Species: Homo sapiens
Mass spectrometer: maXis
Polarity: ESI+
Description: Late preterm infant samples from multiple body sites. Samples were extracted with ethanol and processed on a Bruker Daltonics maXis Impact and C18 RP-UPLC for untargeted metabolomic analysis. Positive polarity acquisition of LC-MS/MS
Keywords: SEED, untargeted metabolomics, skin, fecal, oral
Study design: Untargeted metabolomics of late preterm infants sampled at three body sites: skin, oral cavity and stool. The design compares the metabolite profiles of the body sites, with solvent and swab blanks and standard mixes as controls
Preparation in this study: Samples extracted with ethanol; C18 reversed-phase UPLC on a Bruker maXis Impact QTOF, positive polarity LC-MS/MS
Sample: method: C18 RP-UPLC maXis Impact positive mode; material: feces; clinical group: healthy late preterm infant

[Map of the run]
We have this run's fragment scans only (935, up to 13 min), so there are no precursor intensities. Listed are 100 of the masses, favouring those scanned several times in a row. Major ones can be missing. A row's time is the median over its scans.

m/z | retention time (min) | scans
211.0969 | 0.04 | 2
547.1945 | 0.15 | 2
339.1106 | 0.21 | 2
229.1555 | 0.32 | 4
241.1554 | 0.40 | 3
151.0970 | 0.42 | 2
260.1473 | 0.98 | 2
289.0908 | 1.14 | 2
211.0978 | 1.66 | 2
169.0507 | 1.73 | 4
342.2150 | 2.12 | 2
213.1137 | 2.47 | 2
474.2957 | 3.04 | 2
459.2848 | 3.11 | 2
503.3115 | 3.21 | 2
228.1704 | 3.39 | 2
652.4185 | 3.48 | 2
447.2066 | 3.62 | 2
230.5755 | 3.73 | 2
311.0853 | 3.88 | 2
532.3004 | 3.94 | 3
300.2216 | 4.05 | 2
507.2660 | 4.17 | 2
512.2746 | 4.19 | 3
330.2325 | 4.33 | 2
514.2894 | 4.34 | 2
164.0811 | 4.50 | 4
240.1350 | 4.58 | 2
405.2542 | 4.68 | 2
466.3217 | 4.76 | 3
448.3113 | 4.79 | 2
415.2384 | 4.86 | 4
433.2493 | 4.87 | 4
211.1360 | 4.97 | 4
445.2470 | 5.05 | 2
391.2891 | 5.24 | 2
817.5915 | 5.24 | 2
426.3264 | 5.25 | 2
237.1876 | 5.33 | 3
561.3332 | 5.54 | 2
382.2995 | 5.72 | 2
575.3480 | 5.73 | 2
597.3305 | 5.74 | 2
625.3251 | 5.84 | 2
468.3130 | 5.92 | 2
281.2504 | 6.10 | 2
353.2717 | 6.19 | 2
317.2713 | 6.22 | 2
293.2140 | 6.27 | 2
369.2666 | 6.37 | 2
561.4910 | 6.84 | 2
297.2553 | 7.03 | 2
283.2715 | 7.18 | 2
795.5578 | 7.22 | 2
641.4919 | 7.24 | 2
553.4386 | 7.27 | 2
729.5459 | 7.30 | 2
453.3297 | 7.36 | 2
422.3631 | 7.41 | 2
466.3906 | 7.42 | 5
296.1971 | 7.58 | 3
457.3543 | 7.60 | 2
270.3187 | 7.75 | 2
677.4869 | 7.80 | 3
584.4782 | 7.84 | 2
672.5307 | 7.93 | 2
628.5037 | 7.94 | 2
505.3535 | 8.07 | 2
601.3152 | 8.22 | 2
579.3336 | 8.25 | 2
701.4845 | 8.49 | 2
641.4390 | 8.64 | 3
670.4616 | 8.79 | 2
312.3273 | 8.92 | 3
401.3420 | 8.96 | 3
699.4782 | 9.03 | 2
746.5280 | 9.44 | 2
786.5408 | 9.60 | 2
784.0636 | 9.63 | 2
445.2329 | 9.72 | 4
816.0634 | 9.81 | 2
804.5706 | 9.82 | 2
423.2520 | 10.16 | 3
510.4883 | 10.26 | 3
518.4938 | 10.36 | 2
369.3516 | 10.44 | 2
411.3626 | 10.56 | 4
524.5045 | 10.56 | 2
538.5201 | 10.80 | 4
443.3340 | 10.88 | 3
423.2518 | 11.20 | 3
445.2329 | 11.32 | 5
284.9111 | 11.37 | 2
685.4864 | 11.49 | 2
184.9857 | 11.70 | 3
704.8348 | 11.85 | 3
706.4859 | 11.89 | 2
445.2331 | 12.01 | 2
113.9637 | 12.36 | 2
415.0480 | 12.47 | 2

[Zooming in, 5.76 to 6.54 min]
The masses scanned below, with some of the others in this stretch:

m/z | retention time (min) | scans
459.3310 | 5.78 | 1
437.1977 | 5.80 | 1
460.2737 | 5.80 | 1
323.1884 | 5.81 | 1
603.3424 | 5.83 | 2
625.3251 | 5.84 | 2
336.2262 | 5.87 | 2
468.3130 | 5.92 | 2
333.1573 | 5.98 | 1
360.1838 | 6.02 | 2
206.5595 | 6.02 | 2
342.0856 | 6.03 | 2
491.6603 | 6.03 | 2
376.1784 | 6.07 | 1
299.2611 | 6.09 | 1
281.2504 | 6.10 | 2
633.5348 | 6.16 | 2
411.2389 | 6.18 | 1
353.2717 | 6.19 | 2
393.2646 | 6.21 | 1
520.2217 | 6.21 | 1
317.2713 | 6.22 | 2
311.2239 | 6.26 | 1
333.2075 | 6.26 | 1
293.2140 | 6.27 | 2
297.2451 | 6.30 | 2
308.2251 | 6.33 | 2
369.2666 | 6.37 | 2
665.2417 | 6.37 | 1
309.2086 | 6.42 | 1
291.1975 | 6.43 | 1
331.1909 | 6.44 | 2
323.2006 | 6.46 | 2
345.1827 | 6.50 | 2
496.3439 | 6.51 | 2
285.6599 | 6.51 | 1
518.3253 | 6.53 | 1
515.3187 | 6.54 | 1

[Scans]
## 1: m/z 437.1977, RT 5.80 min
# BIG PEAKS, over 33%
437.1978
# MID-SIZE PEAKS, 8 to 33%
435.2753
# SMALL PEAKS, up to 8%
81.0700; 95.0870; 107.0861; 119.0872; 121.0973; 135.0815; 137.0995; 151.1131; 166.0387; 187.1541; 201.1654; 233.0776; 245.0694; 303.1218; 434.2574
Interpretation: Ion formula probably C24H30NaO6+. A better scan would help confirm this.

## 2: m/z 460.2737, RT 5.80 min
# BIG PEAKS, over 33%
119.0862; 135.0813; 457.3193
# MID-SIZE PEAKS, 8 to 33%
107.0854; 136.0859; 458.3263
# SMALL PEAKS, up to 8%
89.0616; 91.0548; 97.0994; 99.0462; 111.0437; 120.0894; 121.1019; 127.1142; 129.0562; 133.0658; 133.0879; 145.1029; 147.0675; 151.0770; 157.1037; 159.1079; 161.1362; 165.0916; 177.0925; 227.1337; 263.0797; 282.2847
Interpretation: Ion formula probably C26H38NO6+. Estimated probability 0.83.
Peak formulas, by exact mass:
- m/z 177.0925 C11H13O2+
- m/z 165.0916 C10H13O2+
- m/z 157.1037 C12H13+
- m/z 151.0770 C9H11O2+
- m/z 147.0675 C6H11O4+
- m/z 145.1029 C11H13+
- m/z 135.0813 C9H11O+
- m/z 133.0658 C9H9O+
- m/z 129.0562 C6H9O3+
- m/z 127.1142 C8H15O+
- m/z 121.1019 C9H13+
- m/z 119.0862 C9H11+
- m/z 111.0437 C6H7O2+
- m/z 107.0854 C8H11+
- m/z 99.0462 C5H7O2+
- m/z 91.0548 C7H7+

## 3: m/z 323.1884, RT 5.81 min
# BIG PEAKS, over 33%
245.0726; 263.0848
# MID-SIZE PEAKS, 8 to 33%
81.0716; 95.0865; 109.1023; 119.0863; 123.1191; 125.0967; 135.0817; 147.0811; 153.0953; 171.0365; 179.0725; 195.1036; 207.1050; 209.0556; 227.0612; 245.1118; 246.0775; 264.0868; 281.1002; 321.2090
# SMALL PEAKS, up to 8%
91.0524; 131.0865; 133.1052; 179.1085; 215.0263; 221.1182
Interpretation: Small ions: 123.1191 C9H15+, 109.1023 C8H13+, 95.0865 C7H11+, 81.0716 C6H9+. No formula scored well. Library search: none.

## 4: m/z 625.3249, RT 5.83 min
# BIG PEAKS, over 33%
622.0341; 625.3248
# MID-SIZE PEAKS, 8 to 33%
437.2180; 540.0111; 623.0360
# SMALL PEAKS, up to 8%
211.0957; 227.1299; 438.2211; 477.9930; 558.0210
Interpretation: Ion formula probably C30H50NaO12+. A better scan would help confirm this. Some main peaks are unassigned, so the spectrum may be mixed.

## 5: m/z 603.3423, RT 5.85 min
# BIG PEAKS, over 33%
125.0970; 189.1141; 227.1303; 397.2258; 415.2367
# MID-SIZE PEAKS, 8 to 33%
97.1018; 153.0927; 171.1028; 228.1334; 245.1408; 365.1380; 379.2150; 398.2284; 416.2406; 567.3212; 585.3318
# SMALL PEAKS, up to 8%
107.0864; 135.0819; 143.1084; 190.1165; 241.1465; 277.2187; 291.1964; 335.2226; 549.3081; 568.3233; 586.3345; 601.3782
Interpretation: Ion formula probably C30H51O12+.
Peak formulas, by exact mass:
- m/z 585.3318 C30H49O11+ (H2O lost)
- m/z 567.3212 C30H47O10+ (2 H2O lost)
- m/z 549.3081 C30H45O9+ (3 H2O lost)
- m/z 415.2367 C21H35O8+
- m/z 397.2258 C21H33O7+
- m/z 379.2150 C21H31O6+
- m/z 291.1964 C18H27O3+
- m/z 277.2187 C18H29O2+
- m/z 245.1408 C12H21O5+
- m/z 241.1465 C13H21O4+
- m/z 227.1303 C12H19O4+
- m/z 189.1141 C9H17O4+
- m/z 171.1028 C9H15O3+
- m/z 153.0927 C9H13O2+
- m/z 143.1084 C8H15O2+
- m/z 135.0819 C9H11O+
- m/z 125.0970 C8H13O+
- m/z 107.0864 C8H11+
- m/z 97.1018 C7H13+

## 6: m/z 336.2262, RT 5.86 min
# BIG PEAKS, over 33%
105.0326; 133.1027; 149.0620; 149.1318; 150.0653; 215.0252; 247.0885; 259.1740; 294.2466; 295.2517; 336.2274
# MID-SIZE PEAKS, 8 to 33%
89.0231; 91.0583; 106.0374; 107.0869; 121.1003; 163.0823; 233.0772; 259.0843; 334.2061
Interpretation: Small ions: 107.0869 C8H11+, 89.0231 C3H5O3+. No formula scored well. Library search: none.

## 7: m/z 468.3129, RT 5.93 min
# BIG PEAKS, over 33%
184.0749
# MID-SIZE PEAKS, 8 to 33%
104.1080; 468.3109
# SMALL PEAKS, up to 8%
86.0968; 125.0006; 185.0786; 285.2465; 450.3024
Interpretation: Fragments are those of a lysophosphatidylcholine. Mass fits LPC 14:0, C22H46NO7P, as [M+H]+.
Peak formulas, by exact mass:
- m/z 468.3109 C22H47NO7P+ precursor
- m/z 450.3024 C22H45NO6P+ (H2O lost)
- m/z 125.0006 C2H6O4P+
- m/z 104.1080 C5H14NO+
- m/z 86.0968 C5H12N+

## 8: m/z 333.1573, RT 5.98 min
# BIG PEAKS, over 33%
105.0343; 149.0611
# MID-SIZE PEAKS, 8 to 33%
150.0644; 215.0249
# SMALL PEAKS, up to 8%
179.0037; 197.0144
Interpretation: Tentatively Diethylene glycol dibenzoate, O=C(OCCOCCOC(=O)c1ccccc1)c1ccccc1 (C18H18O5, [M+NH4]+). What was isolated is the M+1 isotope of that ion. Estimated probability 0.57.

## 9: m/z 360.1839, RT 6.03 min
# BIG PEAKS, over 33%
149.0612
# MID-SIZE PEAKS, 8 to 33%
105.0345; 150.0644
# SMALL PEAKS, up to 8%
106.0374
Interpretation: Ion formula probably C20H26NO5+. Estimated probability 0.53.
Peak formulas, by exact mass:
- m/z 149.0612 C9H9O2+
- m/z 105.0345 C7H5O+

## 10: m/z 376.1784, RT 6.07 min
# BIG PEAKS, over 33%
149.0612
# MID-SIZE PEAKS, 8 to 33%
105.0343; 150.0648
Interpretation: Best structure, with high confidence: Triethylene glycol dibenzoate, O=C(OCCOCCOCCOC(=O)c1ccccc1)c1ccccc1 (C20H22O6, [M+NH4]+). Estimated probability 0.97. Class: Benzene and substituted derivatives.
Peak formulas, by exact mass:
- m/z 149.0612 C9H9O2+ (*CCOC(=O)c1ccccc1)
- m/z 105.0343 C7H5O+ benzoyl
Structure candidates for C20H22O6 [M+NH4]+, most likely first:
- Triethylene glycol dibenzoate, O=C(OCCOCCOCCOC(=O)c1ccccc1)c1ccccc1, p=0.97
- not listed, p=0.03

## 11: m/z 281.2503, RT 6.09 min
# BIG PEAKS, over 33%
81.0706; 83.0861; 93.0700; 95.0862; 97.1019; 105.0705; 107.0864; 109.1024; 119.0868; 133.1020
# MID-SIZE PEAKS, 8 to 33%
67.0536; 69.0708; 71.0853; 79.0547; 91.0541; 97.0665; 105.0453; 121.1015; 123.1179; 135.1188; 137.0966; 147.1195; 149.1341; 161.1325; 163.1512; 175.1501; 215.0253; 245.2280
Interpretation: Ion formula C18H33O2+; adduct and structure open. Estimated probability 1.00. Class: Fatty Acyls.
Peak formulas, by exact mass:
- m/z 245.2280 C18H29+ (2 H2O lost)
- m/z 149.1341 C11H17+
- m/z 137.0966 C9H13O+
- m/z 135.1188 C10H15+
- m/z 133.1020 C10H13+
- m/z 123.1179 C9H15+
- m/z 121.1015 C9H13+
- m/z 119.0868 C9H11+
- m/z 109.1024 C8H13+
- m/z 107.0864 C8H11+
- m/z 105.0705 C8H9+
- m/z 97.1019 C7H13+
- m/z 97.0665 C6H9O+
- m/z 95.0862 C7H11+
- m/z 93.0700 C7H9+
- m/z 91.0541 C7H7+
- m/z 83.0861 C6H11+
- m/z 81.0706 C6H9+
- m/z 79.0547 C6H7+
- m/z 71.0853 C5H11+
- m/z 69.0708 C5H9+
- m/z 67.0536 C5H7+

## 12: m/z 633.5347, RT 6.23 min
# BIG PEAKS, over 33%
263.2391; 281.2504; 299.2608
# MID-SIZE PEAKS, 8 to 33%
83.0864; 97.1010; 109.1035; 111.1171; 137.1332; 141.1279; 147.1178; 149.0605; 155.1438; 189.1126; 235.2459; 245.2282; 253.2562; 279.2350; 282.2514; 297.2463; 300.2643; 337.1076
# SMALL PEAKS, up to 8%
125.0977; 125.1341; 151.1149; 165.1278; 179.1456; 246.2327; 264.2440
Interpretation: Ion formula C36H73O8+; adduct and structure open. Estimated probability 0.99. Class: Fatty Acyls.
Peak formulas, by exact mass:
- m/z 299.2608 C18H35O3+
- m/z 297.2463 C18H33O3+
- m/z 281.2504 C18H33O2+
- m/z 279.2350 C18H31O2+
- m/z 263.2391 C18H31O+
- m/z 253.2562 C17H33O+
- m/z 245.2282 C18H29+
- m/z 189.1126 C9H17O4+
- m/z 179.1456 C12H19O+
- m/z 165.1278 C11H17O+
- m/z 155.1438 C10H19O+
- m/z 149.0605 C9H9O2+
- m/z 147.1178 C11H15+
- m/z 141.1279 C9H17O+
- m/z 137.1332 C10H17+
- m/z 125.1341 C9H17+
- m/z 125.0977 C8H13O+
- m/z 111.1171 C8H15+
- m/z 109.1035 C8H13+
- m/z 97.1010 C7H13+
- m/z 83.0864 C6H11+

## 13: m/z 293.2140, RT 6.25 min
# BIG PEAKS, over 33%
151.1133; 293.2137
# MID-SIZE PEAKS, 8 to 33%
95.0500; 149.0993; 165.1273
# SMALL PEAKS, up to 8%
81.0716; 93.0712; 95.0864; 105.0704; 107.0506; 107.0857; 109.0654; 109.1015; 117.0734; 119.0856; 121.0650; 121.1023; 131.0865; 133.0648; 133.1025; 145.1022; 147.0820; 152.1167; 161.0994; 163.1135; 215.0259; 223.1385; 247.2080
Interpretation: Ion formula C18H29O3+; adduct and structure open. Estimated probability 1.00.
Peak formulas, by exact mass:
- m/z 293.2137 C18H29O3+ precursor
- m/z 247.2080 C17H27O+ (CH2O2 lost)
- m/z 165.1273 C11H17O+
- m/z 163.1135 C11H15O+
- m/z 151.1133 C10H15O+
- m/z 147.0820 C10H11O+
- m/z 145.1022 C11H13+
- m/z 133.1025 C10H13+
- m/z 133.0648 C9H9O+
- m/z 131.0865 C10H11+
- m/z 121.1023 C9H13+
- m/z 121.0650 C8H9O+
- m/z 119.0856 C9H11+
- m/z 109.1015 C8H13+
- m/z 109.0654 C7H9O+
- m/z 107.0857 C8H11+
- m/z 107.0506 C7H7O+
- m/z 105.0704 C8H9+
- m/z 95.0864 C7H11+
- m/z 95.0500 C6H7O+
- m/z 93.0712 C7H9+
- m/z 81.0716 C6H9+

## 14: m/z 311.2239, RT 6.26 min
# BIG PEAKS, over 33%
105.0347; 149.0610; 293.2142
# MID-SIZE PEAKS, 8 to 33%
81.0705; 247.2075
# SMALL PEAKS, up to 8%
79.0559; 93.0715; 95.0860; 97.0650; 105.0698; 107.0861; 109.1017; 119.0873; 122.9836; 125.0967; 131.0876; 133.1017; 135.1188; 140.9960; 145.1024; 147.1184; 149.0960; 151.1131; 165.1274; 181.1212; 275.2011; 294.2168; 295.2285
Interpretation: Ion formula C18H31O4+; adduct and structure open. Estimated probability 0.90.
Peak formulas, by exact mass:
- m/z 293.2142 C18H29O3+ (H2O lost)
- m/z 275.2011 C18H27O2+ (2 H2O lost)
- m/z 247.2075 C17H27O+ (CH2O2 + H2O lost)
- m/z 165.1274 C11H17O+
- m/z 151.1131 C10H15O+
- m/z 149.0960 C10H13O+
- m/z 149.0610 C9H9O2+
- m/z 145.1024 C11H13+
- m/z 125.0967 C8H13O+
- m/z 107.0861 C8H11+
- m/z 105.0698 C8H9+
- m/z 105.0347 C7H5O+
- m/z 97.0650 C6H9O+
- m/z 93.0715 C7H9+
- m/z 81.0705 C6H9+

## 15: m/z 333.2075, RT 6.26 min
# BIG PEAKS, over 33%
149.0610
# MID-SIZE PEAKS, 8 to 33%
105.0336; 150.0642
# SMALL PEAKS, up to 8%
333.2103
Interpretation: Ion formula C18H30NaO4+; adduct and structure open. This ion alone may not settle the call. Estimated probability 0.95.
Peak formulas, by exact mass:
- m/z 149.0610 C9H9O2+
- m/z 105.0336 C7H5O+

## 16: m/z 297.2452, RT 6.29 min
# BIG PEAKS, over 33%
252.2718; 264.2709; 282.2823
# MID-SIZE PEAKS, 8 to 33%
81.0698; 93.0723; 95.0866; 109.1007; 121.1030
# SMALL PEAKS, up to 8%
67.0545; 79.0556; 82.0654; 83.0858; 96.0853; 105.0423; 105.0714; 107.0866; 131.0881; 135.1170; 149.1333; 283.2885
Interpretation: Ion formula probably C18H33O3+. Some main peaks are unassigned, so the spectrum may be mixed.

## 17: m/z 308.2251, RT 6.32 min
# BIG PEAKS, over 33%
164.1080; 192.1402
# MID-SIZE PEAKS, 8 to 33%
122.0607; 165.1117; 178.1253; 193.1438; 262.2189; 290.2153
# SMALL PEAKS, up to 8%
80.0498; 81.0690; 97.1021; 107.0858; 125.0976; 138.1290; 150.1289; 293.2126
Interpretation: Ion formula C18H30NO3+; adduct and structure open. Estimated probability 1.00.
Peak formulas, by exact mass:
- m/z 290.2153 C18H28NO2+ (H2O lost)
- m/z 262.2189 C17H28NO+ (CH2O2 lost)
- m/z 192.1402 C12H18NO+
- m/z 178.1253 C11H16NO+
- m/z 164.1080 C10H14NO+
- m/z 138.1290 C9H16N+
- m/z 125.0976 C8H13O+
- m/z 122.0607 C7H8NO+

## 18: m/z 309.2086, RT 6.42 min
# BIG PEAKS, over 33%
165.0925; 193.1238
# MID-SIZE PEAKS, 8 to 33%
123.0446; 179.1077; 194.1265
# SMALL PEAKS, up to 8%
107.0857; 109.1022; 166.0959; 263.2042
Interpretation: Ion formula probably C18H29O4+. Estimated probability 0.88.
Peak formulas, by exact mass:
- m/z 193.1238 C12H17O2+
- m/z 179.1077 C11H15O2+
- m/z 165.0925 C10H13O2+
- m/z 123.0446 C7H7O2+

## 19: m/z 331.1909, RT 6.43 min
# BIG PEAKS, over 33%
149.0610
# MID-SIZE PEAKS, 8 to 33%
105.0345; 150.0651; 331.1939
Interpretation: Tentatively 2-(2-heptoxyethoxy)ethyl benzoate, CCCCCCCOCCOCCOC(=O)c1ccccc1 (C18H28O4, [M+Na]+). Estimated probability 0.58.
Peak formulas, by exact mass:
- m/z 149.0610 C9H9O2+
- m/z 105.0345 C7H5O+
Structure candidates for C18H28O4 [M+Na]+, most likely first:
- 2-(2-heptoxyethoxy)ethyl benzoate, CCCCCCCOCCOCCOC(=O)c1ccccc1, p=0.58
- not listed, p=0.42

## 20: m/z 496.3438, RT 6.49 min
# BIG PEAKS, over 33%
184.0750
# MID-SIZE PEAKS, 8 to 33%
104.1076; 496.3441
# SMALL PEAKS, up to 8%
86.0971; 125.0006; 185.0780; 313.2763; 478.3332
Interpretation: Fragments are those of a lysophosphatidylcholine. Mass fits LPC 16:0, C24H50NO7P, as [M+H]+.
Peak formulas, by exact mass:
- m/z 496.3441 C24H51NO7P+ precursor
- m/z 478.3332 C24H49NO6P+ (H2O lost)
- m/z 313.2763 C19H37O3+
- m/z 125.0006 C2H6O4P+
- m/z 104.1076 C5H14NO+
- m/z 86.0971 C5H12N+

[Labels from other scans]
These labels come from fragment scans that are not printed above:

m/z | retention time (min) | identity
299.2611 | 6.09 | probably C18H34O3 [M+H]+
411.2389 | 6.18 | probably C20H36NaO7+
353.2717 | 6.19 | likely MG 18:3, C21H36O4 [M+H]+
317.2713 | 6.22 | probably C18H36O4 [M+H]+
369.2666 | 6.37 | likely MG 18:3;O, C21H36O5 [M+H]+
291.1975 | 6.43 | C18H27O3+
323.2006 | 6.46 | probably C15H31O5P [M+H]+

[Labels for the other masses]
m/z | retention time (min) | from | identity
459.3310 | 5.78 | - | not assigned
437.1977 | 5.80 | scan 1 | tentatively C24H30NaO6+
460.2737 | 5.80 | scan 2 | tentatively C26H38NO6+
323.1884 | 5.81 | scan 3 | not assigned
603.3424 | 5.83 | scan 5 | tentatively C30H51O12+
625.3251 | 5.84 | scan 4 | tentatively C30H50NaO12+ (the spectrum may be mixed)
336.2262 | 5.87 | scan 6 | not assigned
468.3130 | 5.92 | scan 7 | LPC 14:0, C22H46NO7P [M+H]+
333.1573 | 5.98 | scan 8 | perhaps an isotope peak of C18H22NO5+
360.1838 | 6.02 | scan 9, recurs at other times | tentatively C20H26NO5+ (perhaps background, or a peak's tail)
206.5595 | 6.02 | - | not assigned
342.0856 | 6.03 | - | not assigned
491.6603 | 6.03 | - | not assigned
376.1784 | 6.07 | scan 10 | Triethylene glycol dibenzoate, C20H22O6 [M+NH4]+, usually a lab contaminant
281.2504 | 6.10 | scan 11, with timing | probably [M+H-H2O]+ of the molecule that gives 299.2611 (C18H34O3)
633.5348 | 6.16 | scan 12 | C36H73O8+
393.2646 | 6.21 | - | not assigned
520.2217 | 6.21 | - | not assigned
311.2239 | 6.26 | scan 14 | C18H31O4+
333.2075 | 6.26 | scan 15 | probably C18H30NaO4+
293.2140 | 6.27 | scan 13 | C18H29O3+
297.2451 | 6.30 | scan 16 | tentatively C18H33O3+ (the spectrum may be mixed)
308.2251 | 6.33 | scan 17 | C18H30NO3+
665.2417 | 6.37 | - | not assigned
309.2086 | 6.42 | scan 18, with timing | probably [M+H]+ of the molecule that gives 331.1909 (tentatively 2-(2-heptoxyethoxy)ethyl benzoate), usually a lab contaminant
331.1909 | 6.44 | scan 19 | tentatively 2-(2-heptoxyethoxy)ethyl benzoate, C18H28O4 [M+Na]+, usually a lab contaminant
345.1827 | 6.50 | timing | probably [M+Na]+ of the molecule that gives 323.2006 (C15H31O5P)
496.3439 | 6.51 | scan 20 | LPC 16:0, C24H50NO7P [M+H]+
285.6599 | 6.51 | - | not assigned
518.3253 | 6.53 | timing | probably [M+Na]+ of the molecule that gives 496.3439 (LPC 16:0)
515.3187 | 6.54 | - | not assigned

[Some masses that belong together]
- At 6.09 min, 2 masses probably come from one molecule, C18H34O3: 299.2611 [M+H]+ and 281.2504 [M+H-H2O]+.
- At 6.44 min, 2 masses probably come from one molecule, tentatively 2-(2-heptoxyethoxy)ethyl benzoate (C18H28O4), usually a lab contaminant: 331.1909 [M+Na]+ and 309.2086 [M+H]+.
- At 6.46 min, 2 masses probably come from one molecule, C15H31O5P: 323.2006 [M+H]+ and 345.1827 [M+Na]+.
- At 6.51 min, 2 masses probably come from one molecule, LPC 16:0 (C24H50NO7P): 496.3439 [M+H]+ and 518.3253 [M+Na]+.